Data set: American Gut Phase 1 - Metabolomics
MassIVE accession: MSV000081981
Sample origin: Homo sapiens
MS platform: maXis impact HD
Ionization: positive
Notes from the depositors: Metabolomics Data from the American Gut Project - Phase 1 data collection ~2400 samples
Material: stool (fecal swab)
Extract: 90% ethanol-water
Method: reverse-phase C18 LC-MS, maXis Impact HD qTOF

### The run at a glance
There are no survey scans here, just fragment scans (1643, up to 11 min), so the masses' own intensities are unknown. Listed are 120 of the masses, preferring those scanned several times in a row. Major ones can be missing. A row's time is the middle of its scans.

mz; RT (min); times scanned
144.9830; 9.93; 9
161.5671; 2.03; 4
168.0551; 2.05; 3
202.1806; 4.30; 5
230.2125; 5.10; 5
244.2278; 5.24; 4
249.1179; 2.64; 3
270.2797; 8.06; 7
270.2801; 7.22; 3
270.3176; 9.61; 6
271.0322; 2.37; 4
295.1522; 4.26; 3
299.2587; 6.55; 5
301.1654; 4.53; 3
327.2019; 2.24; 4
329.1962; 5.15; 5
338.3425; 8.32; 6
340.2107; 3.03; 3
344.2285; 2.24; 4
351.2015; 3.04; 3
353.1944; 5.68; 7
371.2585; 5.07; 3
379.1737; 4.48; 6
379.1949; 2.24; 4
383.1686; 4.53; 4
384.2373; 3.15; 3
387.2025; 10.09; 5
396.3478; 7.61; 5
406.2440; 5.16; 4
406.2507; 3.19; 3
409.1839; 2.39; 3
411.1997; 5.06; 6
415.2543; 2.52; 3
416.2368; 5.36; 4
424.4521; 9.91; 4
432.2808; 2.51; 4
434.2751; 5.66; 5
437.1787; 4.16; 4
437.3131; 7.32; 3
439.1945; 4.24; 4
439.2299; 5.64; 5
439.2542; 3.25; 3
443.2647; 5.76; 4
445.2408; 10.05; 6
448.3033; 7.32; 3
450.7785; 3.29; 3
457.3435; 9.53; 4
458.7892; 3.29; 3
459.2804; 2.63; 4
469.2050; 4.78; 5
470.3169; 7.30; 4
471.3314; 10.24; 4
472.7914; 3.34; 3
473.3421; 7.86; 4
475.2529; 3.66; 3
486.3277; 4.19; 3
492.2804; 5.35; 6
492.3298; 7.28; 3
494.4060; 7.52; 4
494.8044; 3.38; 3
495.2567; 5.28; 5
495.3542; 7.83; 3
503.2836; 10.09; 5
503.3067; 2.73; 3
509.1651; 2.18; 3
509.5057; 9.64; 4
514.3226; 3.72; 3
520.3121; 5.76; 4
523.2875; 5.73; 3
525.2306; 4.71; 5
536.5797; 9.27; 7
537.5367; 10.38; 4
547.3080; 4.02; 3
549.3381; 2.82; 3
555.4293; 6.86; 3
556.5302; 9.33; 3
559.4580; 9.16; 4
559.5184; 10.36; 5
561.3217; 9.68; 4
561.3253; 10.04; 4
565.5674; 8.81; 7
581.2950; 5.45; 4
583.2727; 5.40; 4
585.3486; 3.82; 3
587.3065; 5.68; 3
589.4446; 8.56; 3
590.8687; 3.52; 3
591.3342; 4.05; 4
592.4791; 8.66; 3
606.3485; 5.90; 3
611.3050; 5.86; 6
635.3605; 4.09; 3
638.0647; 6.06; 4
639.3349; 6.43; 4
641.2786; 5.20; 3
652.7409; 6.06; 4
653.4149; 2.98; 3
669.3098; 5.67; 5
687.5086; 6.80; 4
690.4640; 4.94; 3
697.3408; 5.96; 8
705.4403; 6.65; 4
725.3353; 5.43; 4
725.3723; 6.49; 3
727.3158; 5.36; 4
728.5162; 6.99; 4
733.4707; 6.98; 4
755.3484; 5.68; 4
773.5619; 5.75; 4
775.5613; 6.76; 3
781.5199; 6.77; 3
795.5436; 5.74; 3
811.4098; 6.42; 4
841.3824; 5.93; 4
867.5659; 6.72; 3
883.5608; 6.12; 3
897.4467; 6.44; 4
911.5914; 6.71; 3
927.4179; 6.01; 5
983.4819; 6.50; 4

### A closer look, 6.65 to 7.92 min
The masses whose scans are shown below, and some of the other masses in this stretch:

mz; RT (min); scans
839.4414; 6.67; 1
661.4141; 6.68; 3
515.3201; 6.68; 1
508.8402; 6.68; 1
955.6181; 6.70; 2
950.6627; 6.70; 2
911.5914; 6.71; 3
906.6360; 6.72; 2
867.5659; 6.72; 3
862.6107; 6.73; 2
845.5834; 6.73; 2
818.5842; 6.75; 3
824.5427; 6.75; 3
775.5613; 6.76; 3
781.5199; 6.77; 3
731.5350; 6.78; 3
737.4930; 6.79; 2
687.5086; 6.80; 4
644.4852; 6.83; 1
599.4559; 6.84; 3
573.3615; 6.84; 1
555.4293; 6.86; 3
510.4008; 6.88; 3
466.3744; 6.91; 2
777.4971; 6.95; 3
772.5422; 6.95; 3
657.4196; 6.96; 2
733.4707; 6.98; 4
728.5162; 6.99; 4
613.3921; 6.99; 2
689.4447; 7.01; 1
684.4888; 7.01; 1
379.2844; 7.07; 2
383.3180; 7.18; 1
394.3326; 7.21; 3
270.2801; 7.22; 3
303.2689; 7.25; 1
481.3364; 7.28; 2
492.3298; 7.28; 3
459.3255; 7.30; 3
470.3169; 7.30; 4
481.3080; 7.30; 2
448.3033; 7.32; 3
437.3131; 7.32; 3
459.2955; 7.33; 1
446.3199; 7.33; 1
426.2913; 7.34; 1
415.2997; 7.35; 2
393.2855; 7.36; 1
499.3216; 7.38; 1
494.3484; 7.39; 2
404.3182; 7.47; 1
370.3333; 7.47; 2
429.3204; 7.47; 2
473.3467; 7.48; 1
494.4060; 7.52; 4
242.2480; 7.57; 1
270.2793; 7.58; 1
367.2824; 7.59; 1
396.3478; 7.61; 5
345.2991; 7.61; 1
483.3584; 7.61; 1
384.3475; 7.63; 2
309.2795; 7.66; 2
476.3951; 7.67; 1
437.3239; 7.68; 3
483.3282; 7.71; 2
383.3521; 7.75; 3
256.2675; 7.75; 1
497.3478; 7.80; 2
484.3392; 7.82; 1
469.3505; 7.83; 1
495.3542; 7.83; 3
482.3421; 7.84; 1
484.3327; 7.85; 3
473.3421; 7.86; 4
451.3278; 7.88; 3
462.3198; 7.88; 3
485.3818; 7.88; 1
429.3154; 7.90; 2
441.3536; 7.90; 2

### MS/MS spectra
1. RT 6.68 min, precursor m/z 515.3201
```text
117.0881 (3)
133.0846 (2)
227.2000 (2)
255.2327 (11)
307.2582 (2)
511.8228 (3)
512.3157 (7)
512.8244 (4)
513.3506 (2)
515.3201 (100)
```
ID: Tentative composition C28H43N4O5+. This scan alone may not settle the call.

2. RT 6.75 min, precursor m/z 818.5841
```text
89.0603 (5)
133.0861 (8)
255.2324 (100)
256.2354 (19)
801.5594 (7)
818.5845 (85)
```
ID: [M+NH4]+ of C40H80O15; probably CCCCCCCCCCCCCC(=O)OCCOCCOCCOCCOCCOCCOCCOCCOCCOCCOCCOCCOCCO or a near isomer. Likely class: Fatty Acyls.
Assigned peaks: m/z 89.0603 C4H9O2+; m/z 255.2324 C16H31O2+; m/z 801.5594 C40H81O15+; m/z 818.5845 precursor

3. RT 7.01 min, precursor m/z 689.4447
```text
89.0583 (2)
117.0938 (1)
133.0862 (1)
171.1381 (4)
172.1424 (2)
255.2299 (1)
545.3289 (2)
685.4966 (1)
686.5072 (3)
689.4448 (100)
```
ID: Likely formula C34H66O12 ([M+Na]+, ion C34H66NaO12+).

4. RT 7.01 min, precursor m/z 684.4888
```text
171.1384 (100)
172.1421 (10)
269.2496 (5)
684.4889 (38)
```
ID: Appears at about the same time as scan 3, and together they fit one molecule, C34H66O12, as [M+Na]+ there and [M+NH4]+ here. So this ion is probably C34H70NO12+.
Chance of each structure for C34H66O12 [M+NH4]+: CCCCCCCC(=O)OCCOCCOCCOCCOCCOCCOCCOCCOCCOC(=O)CCCCCCC 0.46; CCCCC(CC)C(=O)OCCOCCOCCOCCOCCOCCOCCOCCOCCOC(=O)C(CC)CCCC 0.09; CCCCCCCC(=O)OCCOCCOCCOCCOCCOCCOCCOCCOCCOC(=O)C(CC)CCCC 0.04; none of these 0.41
Assigned peaks: m/z 171.1384 C10H19O2+; m/z 684.4889 precursor

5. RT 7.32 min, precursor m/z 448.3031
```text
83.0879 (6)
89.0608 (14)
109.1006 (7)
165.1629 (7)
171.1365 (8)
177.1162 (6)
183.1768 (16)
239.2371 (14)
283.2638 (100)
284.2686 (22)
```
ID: Tentative composition C26H42NO5+. This scan alone may not settle the call.
Assigned peaks: m/z 109.1006 C8H13+; m/z 165.1629 C12H21+; m/z 239.2371 C16H31O+; m/z 283.2638 C18H35O2+

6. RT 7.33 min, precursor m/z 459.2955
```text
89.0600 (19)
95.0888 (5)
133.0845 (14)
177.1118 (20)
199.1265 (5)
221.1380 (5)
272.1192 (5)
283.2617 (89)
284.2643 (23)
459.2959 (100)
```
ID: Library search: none. No confident formula. Losses from the precursor: C6H8O6 to 283.2617. By mass alone: 89.0600 C4H9O2+. Commonly read as 89.0600 (polyethylene glycol unit), though other structures fit.

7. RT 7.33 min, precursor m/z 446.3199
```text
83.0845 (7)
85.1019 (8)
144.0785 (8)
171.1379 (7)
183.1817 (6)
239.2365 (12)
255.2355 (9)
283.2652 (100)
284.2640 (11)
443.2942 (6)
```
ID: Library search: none. No confident formula. By mass alone: 171.1379 C10H19O2+, 85.1019 C6H13+, 83.0845 C6H11+.

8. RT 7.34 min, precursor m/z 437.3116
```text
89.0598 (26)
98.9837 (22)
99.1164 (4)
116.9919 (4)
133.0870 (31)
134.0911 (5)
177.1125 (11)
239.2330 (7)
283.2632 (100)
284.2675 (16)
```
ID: Tentative composition C22H45O8+. This scan alone may not settle the call.
Assigned peaks: m/z 89.0598 C4H9O2+; m/z 99.1164 C7H15+; m/z 177.1125 C8H17O4+; m/z 283.2632 C18H35O2+

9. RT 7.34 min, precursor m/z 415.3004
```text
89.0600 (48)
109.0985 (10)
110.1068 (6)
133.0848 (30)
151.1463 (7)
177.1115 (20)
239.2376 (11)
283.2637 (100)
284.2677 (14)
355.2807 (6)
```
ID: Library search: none. No confident formula. By mass alone: 89.0600 C4H9O2+. Commonly read as 89.0600 (polyethylene glycol unit), though other structures fit.

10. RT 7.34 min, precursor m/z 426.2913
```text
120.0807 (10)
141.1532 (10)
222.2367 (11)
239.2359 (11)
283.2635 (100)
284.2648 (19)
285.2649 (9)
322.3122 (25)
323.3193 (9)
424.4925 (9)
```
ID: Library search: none. No confident formula. By mass alone: 120.0807 C8H10N+.

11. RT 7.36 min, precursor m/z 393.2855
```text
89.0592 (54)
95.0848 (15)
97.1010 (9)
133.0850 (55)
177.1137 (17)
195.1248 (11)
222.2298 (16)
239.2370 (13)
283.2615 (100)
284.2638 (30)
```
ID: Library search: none. Tentative formulas, best first: C20H41O7+ 0.50. If right, neutral C20H40O7, [M+H]+. Under C20H41O7+: fragments: 283.2615 C18H35O2+, 239.2370 C16H31O+, 97.1010 C7H13+, 95.0848 C7H11+, 89.0592 C4H9O2+.

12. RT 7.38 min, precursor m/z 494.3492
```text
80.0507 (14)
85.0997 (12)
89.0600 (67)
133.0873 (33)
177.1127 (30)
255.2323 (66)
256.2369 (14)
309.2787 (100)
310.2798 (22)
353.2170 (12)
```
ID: Tentative composition C28H48NO6+. This scan alone may not settle the call.
Assigned peaks: m/z 255.2323 C16H31O2+; m/z 309.2787 C20H37O2+; m/z 353.2170 C19H31NO5+•

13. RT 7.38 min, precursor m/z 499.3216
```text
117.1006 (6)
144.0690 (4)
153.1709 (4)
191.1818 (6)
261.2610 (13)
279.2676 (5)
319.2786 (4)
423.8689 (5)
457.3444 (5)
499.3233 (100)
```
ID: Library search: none. No confident formula.

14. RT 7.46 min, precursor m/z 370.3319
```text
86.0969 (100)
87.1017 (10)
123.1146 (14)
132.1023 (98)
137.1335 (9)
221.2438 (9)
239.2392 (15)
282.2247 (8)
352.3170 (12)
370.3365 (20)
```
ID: The ion is C22H44NO3+. This scan alone may not settle the call.
Assigned peaks: m/z 86.0969 C5H12N+; m/z 132.1023 C6H14NO2+

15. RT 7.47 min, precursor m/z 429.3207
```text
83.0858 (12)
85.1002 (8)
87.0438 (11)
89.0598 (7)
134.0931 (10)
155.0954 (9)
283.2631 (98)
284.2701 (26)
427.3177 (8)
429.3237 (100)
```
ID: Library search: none. Tentative formulas, best first: C24H45O6+ 0.47. Losses from the precursor: C6H10O4 to 283.2631. By mass alone: 89.0598 C4H9O2+, 87.0438 C4H7O2+, 85.1002 C6H13+, 83.0858 C6H11+.

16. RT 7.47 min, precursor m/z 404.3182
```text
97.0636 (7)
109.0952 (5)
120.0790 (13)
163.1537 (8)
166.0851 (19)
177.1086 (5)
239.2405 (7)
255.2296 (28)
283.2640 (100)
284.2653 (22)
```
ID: [M+H]+ of C25H41NO3; a weak lead is Phe-C16:0, CCCCCCCCCCCCCCCC(=O)NC(Cc1ccccc1)C(=O)O or something close to it.
Assigned peaks: m/z 97.0636 C6H9O+; m/z 166.0851 C9H12NO2+; m/z 283.2640 C18H35O2+

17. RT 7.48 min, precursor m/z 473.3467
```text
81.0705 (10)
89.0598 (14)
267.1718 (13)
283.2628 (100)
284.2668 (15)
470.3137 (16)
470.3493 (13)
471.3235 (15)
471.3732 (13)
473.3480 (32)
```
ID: Tentative composition C26H49O7+.
Chance of each structure for C26H48O7 [M+H]+: 6-[2-(2-hexadecanoyloxyethoxy)ethoxy]-6-oxohexanoic acid, CCCCCCCCCCCCCCCC(=O)OCCOCCOC(=O)CCCCC(=O)O (in silico) 0.10; none of these 0.90
Assigned peaks: m/z 81.0705 C6H9+; m/z 283.2628 C18H35O2+; m/z 473.3480 precursor

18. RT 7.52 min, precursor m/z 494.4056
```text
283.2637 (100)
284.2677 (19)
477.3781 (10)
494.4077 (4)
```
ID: The ion is C26H56NO7+. Much of the strong signal is not assigned to this ion.

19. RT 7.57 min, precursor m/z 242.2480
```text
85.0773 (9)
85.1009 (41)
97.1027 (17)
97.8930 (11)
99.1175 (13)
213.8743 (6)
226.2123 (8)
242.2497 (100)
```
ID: Tentative composition C15H32NO+.
Assigned peaks: m/z 85.1009 C6H13+; m/z 99.1175 C7H15+; m/z 242.2497 precursor

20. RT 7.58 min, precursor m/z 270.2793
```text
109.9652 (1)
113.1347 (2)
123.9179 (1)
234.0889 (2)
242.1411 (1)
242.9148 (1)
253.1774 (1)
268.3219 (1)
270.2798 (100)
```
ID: Tentative composition C17H36NO+. This scan alone may not settle the call.

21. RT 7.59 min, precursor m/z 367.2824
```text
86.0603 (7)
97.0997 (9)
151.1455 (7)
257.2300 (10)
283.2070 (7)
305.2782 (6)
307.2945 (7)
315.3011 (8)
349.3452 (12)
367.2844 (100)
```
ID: Tentative composition C22H39O4+. This scan alone may not settle the call.

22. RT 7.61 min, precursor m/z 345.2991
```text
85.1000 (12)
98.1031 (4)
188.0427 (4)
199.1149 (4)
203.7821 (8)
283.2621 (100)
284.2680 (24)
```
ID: [M+H]+ of C20H40O4; a weak lead is 2-(2-hydroxyethoxy)ethyl hexadecanoate, CCCCCCCCCCCCCCCC(=O)OCCOCCO or something close to it. Likely class: Fatty Acyls. This scan alone may not settle the call.
Assigned peaks: m/z 85.1000 C6H13+; m/z 283.2621 C18H35O2+

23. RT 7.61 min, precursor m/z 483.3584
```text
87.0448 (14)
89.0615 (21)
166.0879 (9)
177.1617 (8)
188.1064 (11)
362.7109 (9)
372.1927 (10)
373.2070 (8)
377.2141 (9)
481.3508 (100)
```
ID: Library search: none. No confident formula. By mass alone: 87.0448 C4H7O2+.

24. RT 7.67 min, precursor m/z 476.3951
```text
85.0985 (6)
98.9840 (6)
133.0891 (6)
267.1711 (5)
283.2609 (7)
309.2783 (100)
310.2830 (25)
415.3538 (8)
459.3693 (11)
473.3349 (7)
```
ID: The ion is C26H54NO6+. Much of the strong signal is not assigned to this ion.

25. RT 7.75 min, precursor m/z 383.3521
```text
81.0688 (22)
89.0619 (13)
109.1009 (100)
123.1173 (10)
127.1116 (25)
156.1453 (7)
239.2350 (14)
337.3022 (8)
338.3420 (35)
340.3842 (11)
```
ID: Likely formula C24H46O3 ([M+H]+, ion C24H47O3+).
Assigned peaks: m/z 81.0688 C6H9+; m/z 109.1009 C8H13+; m/z 123.1173 C9H15+; m/z 127.1116 C8H15O+; m/z 239.2350 C16H31O+

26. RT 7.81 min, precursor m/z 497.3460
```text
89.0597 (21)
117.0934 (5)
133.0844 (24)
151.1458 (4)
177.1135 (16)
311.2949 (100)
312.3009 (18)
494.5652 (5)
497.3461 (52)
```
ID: Tentative composition C26H50NaO7+.
Assigned peaks: m/z 311.2949 C20H39O2+; m/z 497.3461 precursor

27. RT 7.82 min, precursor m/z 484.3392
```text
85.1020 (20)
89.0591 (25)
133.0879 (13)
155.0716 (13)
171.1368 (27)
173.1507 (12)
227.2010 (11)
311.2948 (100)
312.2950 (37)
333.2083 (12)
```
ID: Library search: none. No confident formula. By mass alone: 89.0591 C4H9O2+. Commonly read as 89.0591 (polyethylene glycol unit), though other structures fit.

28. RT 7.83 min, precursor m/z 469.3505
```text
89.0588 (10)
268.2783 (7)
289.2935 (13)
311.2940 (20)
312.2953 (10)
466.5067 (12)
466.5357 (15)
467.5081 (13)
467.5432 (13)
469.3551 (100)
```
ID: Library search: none. No confident formula. By mass alone: 89.0588 C4H9O2+. Commonly read as 89.0588 (polyethylene glycol unit), though other structures fit.

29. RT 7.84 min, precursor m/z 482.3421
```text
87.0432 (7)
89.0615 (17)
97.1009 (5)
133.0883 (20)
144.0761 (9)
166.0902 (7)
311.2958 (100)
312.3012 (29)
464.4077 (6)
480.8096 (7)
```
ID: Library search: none. No confident formula. By mass alone: 144.0761 C5H10N3O2+, 97.1009 C7H13+, 87.0432 C4H7O2+.

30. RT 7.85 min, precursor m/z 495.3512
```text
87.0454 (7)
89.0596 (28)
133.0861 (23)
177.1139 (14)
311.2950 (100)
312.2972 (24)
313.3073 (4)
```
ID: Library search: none. No confident formula. By mass alone: 89.0596 C4H9O2+. Commonly read as 89.0596 (polyethylene glycol unit), though other structures fit.

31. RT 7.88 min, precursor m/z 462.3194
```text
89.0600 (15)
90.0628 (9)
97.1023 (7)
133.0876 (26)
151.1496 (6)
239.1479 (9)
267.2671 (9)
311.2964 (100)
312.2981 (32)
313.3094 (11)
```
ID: Tentative composition C27H44NO5+. This scan alone may not settle the call.

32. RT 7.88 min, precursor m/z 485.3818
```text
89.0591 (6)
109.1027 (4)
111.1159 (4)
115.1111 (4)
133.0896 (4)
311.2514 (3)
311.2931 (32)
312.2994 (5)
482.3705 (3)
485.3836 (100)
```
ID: Tentative composition C28H53O6+. This scan alone may not settle the call.
Assigned peaks: m/z 111.1159 C8H15+; m/z 115.1111 C7H15O+; m/z 311.2931 C20H39O2+; m/z 485.3836 precursor

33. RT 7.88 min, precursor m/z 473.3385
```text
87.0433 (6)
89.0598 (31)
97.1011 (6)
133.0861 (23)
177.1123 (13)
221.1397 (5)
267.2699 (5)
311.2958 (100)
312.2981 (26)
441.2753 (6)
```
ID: [M+Na]+ of C31H46O2; a weak lead is Phylloquinone, CC(=CCC1=C(C)C(=O)c2ccccc2C1=O)CCCC(C)CCCC(C)CCCC(C)C or something close to it. This scan alone may not settle the call.
Assigned peaks: m/z 87.0433 C4H7O2+; m/z 97.1011 C7H13+; m/z 311.2958 C20H39O2+

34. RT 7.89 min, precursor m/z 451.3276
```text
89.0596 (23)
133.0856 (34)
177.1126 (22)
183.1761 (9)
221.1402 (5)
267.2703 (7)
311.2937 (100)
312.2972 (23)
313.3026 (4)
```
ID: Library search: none. Tentative formulas, best first: C23H47O8+ 0.30. By mass alone: 89.0596 C4H9O2+. Commonly read as 89.0596 (polyethylene glycol unit), though other structures fit.

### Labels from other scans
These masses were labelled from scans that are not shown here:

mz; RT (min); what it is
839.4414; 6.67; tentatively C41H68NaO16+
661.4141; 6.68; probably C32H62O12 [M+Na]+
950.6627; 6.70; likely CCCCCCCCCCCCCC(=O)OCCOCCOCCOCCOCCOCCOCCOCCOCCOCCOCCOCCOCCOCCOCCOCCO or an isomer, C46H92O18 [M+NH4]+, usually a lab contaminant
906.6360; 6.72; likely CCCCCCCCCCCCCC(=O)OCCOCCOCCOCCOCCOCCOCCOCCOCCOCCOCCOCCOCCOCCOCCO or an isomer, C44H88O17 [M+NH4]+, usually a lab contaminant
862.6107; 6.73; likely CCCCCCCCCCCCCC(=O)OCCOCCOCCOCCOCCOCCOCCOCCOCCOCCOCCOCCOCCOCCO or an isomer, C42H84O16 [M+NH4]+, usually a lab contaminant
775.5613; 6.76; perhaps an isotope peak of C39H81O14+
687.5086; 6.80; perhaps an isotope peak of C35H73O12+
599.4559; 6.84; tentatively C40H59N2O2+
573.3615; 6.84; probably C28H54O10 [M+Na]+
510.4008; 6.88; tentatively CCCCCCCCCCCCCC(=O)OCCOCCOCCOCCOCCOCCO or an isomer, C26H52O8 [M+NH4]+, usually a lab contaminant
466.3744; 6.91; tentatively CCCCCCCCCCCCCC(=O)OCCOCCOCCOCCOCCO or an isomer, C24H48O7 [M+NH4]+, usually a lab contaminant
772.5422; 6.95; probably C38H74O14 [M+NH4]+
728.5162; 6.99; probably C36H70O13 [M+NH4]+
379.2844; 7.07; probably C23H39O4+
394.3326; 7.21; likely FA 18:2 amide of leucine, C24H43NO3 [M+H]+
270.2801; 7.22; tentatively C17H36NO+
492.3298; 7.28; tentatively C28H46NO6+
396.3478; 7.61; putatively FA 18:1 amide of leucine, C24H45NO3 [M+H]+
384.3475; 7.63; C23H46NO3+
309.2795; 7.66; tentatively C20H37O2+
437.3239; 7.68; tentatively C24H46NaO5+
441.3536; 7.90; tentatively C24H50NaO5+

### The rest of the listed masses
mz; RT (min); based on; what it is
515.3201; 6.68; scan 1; tentatively C28H43N4O5+
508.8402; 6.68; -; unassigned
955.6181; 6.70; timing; probably [M+Na]+ of the molecule that gives 950.6627 (C46H92O18), usually a lab contaminant
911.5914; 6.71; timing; probably [M+Na]+ of the molecule that gives 906.6360 (C44H88O17), usually a lab contaminant
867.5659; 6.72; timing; probably [M+Na]+ of the molecule that gives 862.6107 (C42H84O16), usually a lab contaminant
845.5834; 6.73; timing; probably [M+H]+ of the molecule that gives 862.6107 (C42H84O16), usually a lab contaminant
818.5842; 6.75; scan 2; likely CCCCCCCCCCCCCC(=O)OCCOCCOCCOCCOCCOCCOCCOCCOCCOCCOCCOCCOCCO or an isomer, C40H80O15 [M+NH4]+, usually a lab contaminant
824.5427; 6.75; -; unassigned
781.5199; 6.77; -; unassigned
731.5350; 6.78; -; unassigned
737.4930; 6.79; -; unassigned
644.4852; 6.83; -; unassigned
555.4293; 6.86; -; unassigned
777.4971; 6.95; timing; probably [M+Na]+ of the molecule that gives 772.5422 (C38H74O14)
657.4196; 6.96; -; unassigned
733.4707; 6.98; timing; probably [M+Na]+ of the molecule that gives 728.5162 (C36H70O13)
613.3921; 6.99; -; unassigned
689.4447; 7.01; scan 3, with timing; probably [M+Na]+ of the molecule that gives 684.4888 (C34H66O12)
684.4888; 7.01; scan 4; probably C34H66O12 [M+NH4]+
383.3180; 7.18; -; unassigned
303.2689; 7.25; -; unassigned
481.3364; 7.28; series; probably an ethoxylated polymer, in a series 44.026 Da apart in neutral mass
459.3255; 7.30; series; probably an ethoxylated polymer, in a series 44.026 Da apart in neutral mass
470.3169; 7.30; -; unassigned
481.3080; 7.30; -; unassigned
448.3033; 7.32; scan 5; tentatively C26H42NO5+
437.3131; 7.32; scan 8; tentatively C22H45O8+, in a PEG-type series, so probably a contaminant
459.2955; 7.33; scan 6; unassigned
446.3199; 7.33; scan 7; unassigned
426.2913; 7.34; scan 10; unassigned
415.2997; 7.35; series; probably an ethoxylated polymer, in a series 44.026 Da apart in neutral mass
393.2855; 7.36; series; probably an ethoxylated polymer, in a series 44.026 Da apart in neutral mass
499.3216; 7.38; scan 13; unassigned
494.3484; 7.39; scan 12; tentatively C28H48NO6+
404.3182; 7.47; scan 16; tentatively Phe-C16:0 or an isomer, C25H41NO3 [M+H]+
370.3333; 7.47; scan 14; probably C22H44NO3+
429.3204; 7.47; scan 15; unassigned
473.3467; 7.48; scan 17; tentatively C26H49O7+
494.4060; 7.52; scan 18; probably C26H56NO7+ (the spectrum may be mixed)
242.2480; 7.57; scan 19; tentatively C15H32NO+
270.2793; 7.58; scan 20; tentatively C17H36NO+
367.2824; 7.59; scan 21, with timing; tentatively C22H39O4+, though it may just be [M+Na]+ of the molecule that gives 345.2991 (tentatively 2-(2-hydroxyethoxy)ethyl hexadecanoate or an isomer), usually a lab contaminant
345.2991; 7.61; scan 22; tentatively 2-(2-hydroxyethoxy)ethyl hexadecanoate or an isomer, C20H40O4 [M+H]+, usually a lab contaminant
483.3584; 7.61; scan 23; unassigned
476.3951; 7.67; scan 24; probably C26H54NO6+ (the spectrum may be mixed)
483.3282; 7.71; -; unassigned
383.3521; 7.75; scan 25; probably C24H46O3 [M+H]+
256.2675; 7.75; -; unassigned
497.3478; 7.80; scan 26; tentatively C26H50NaO7+
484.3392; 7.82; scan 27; unassigned
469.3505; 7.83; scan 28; unassigned
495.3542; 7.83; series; probably an ethoxylated polymer, in a series 44.026 Da apart in neutral mass
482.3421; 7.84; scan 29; unassigned
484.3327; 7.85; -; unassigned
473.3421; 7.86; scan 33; tentatively Phylloquinone or an isomer, C31H46O2 [M+Na]+, though it lies in a PEG-type series
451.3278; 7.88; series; probably an ethoxylated polymer, in a series 44.026 Da apart in neutral mass
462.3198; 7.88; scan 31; tentatively C27H44NO5+
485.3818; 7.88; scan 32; tentatively C28H53O6+
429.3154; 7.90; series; probably an ethoxylated polymer, in a series 44.026 Da apart in neutral mass

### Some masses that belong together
- At 6.70 min, 2 masses probably come from one molecule, likely CCCCCCCCCCCCCC(=O)OCCOCCOCCOCCOCCOCCOCCOCCOCCOCCOCCOCCOCCOCCOCCOCCO or an isomer (C46H92O18), usually a lab contaminant: 950.6627 [M+NH4]+ and 955.6181 [M+Na]+.
- At 6.72 min, 2 masses probably come from one molecule, likely CCCCCCCCCCCCCC(=O)OCCOCCOCCOCCOCCOCCOCCOCCOCCOCCOCCOCCOCCOCCOCCO or an isomer (C44H88O17), usually a lab contaminant: 906.6360 [M+NH4]+ and 911.5914 [M+Na]+.
- At 6.73 min, 3 masses probably come from one molecule, likely CCCCCCCCCCCCCC(=O)OCCOCCOCCOCCOCCOCCOCCOCCOCCOCCOCCOCCOCCOCCO or an isomer (C42H84O16), usually a lab contaminant: 862.6107 [M+NH4]+, 845.5834 [M+H]+ and 867.5659 [M+Na]+.
- At 6.95 min, 2 masses probably come from one molecule, C38H74O14: 772.5422 [M+NH4]+ and 777.4971 [M+Na]+.
- At 6.99 min, 2 masses probably come from one molecule, C36H70O13: 728.5162 [M+NH4]+ and 733.4707 [M+Na]+.
- At 7.01 min, 2 masses probably come from one molecule, C34H66O12: 684.4888 [M+NH4]+ and 689.4447 [M+Na]+.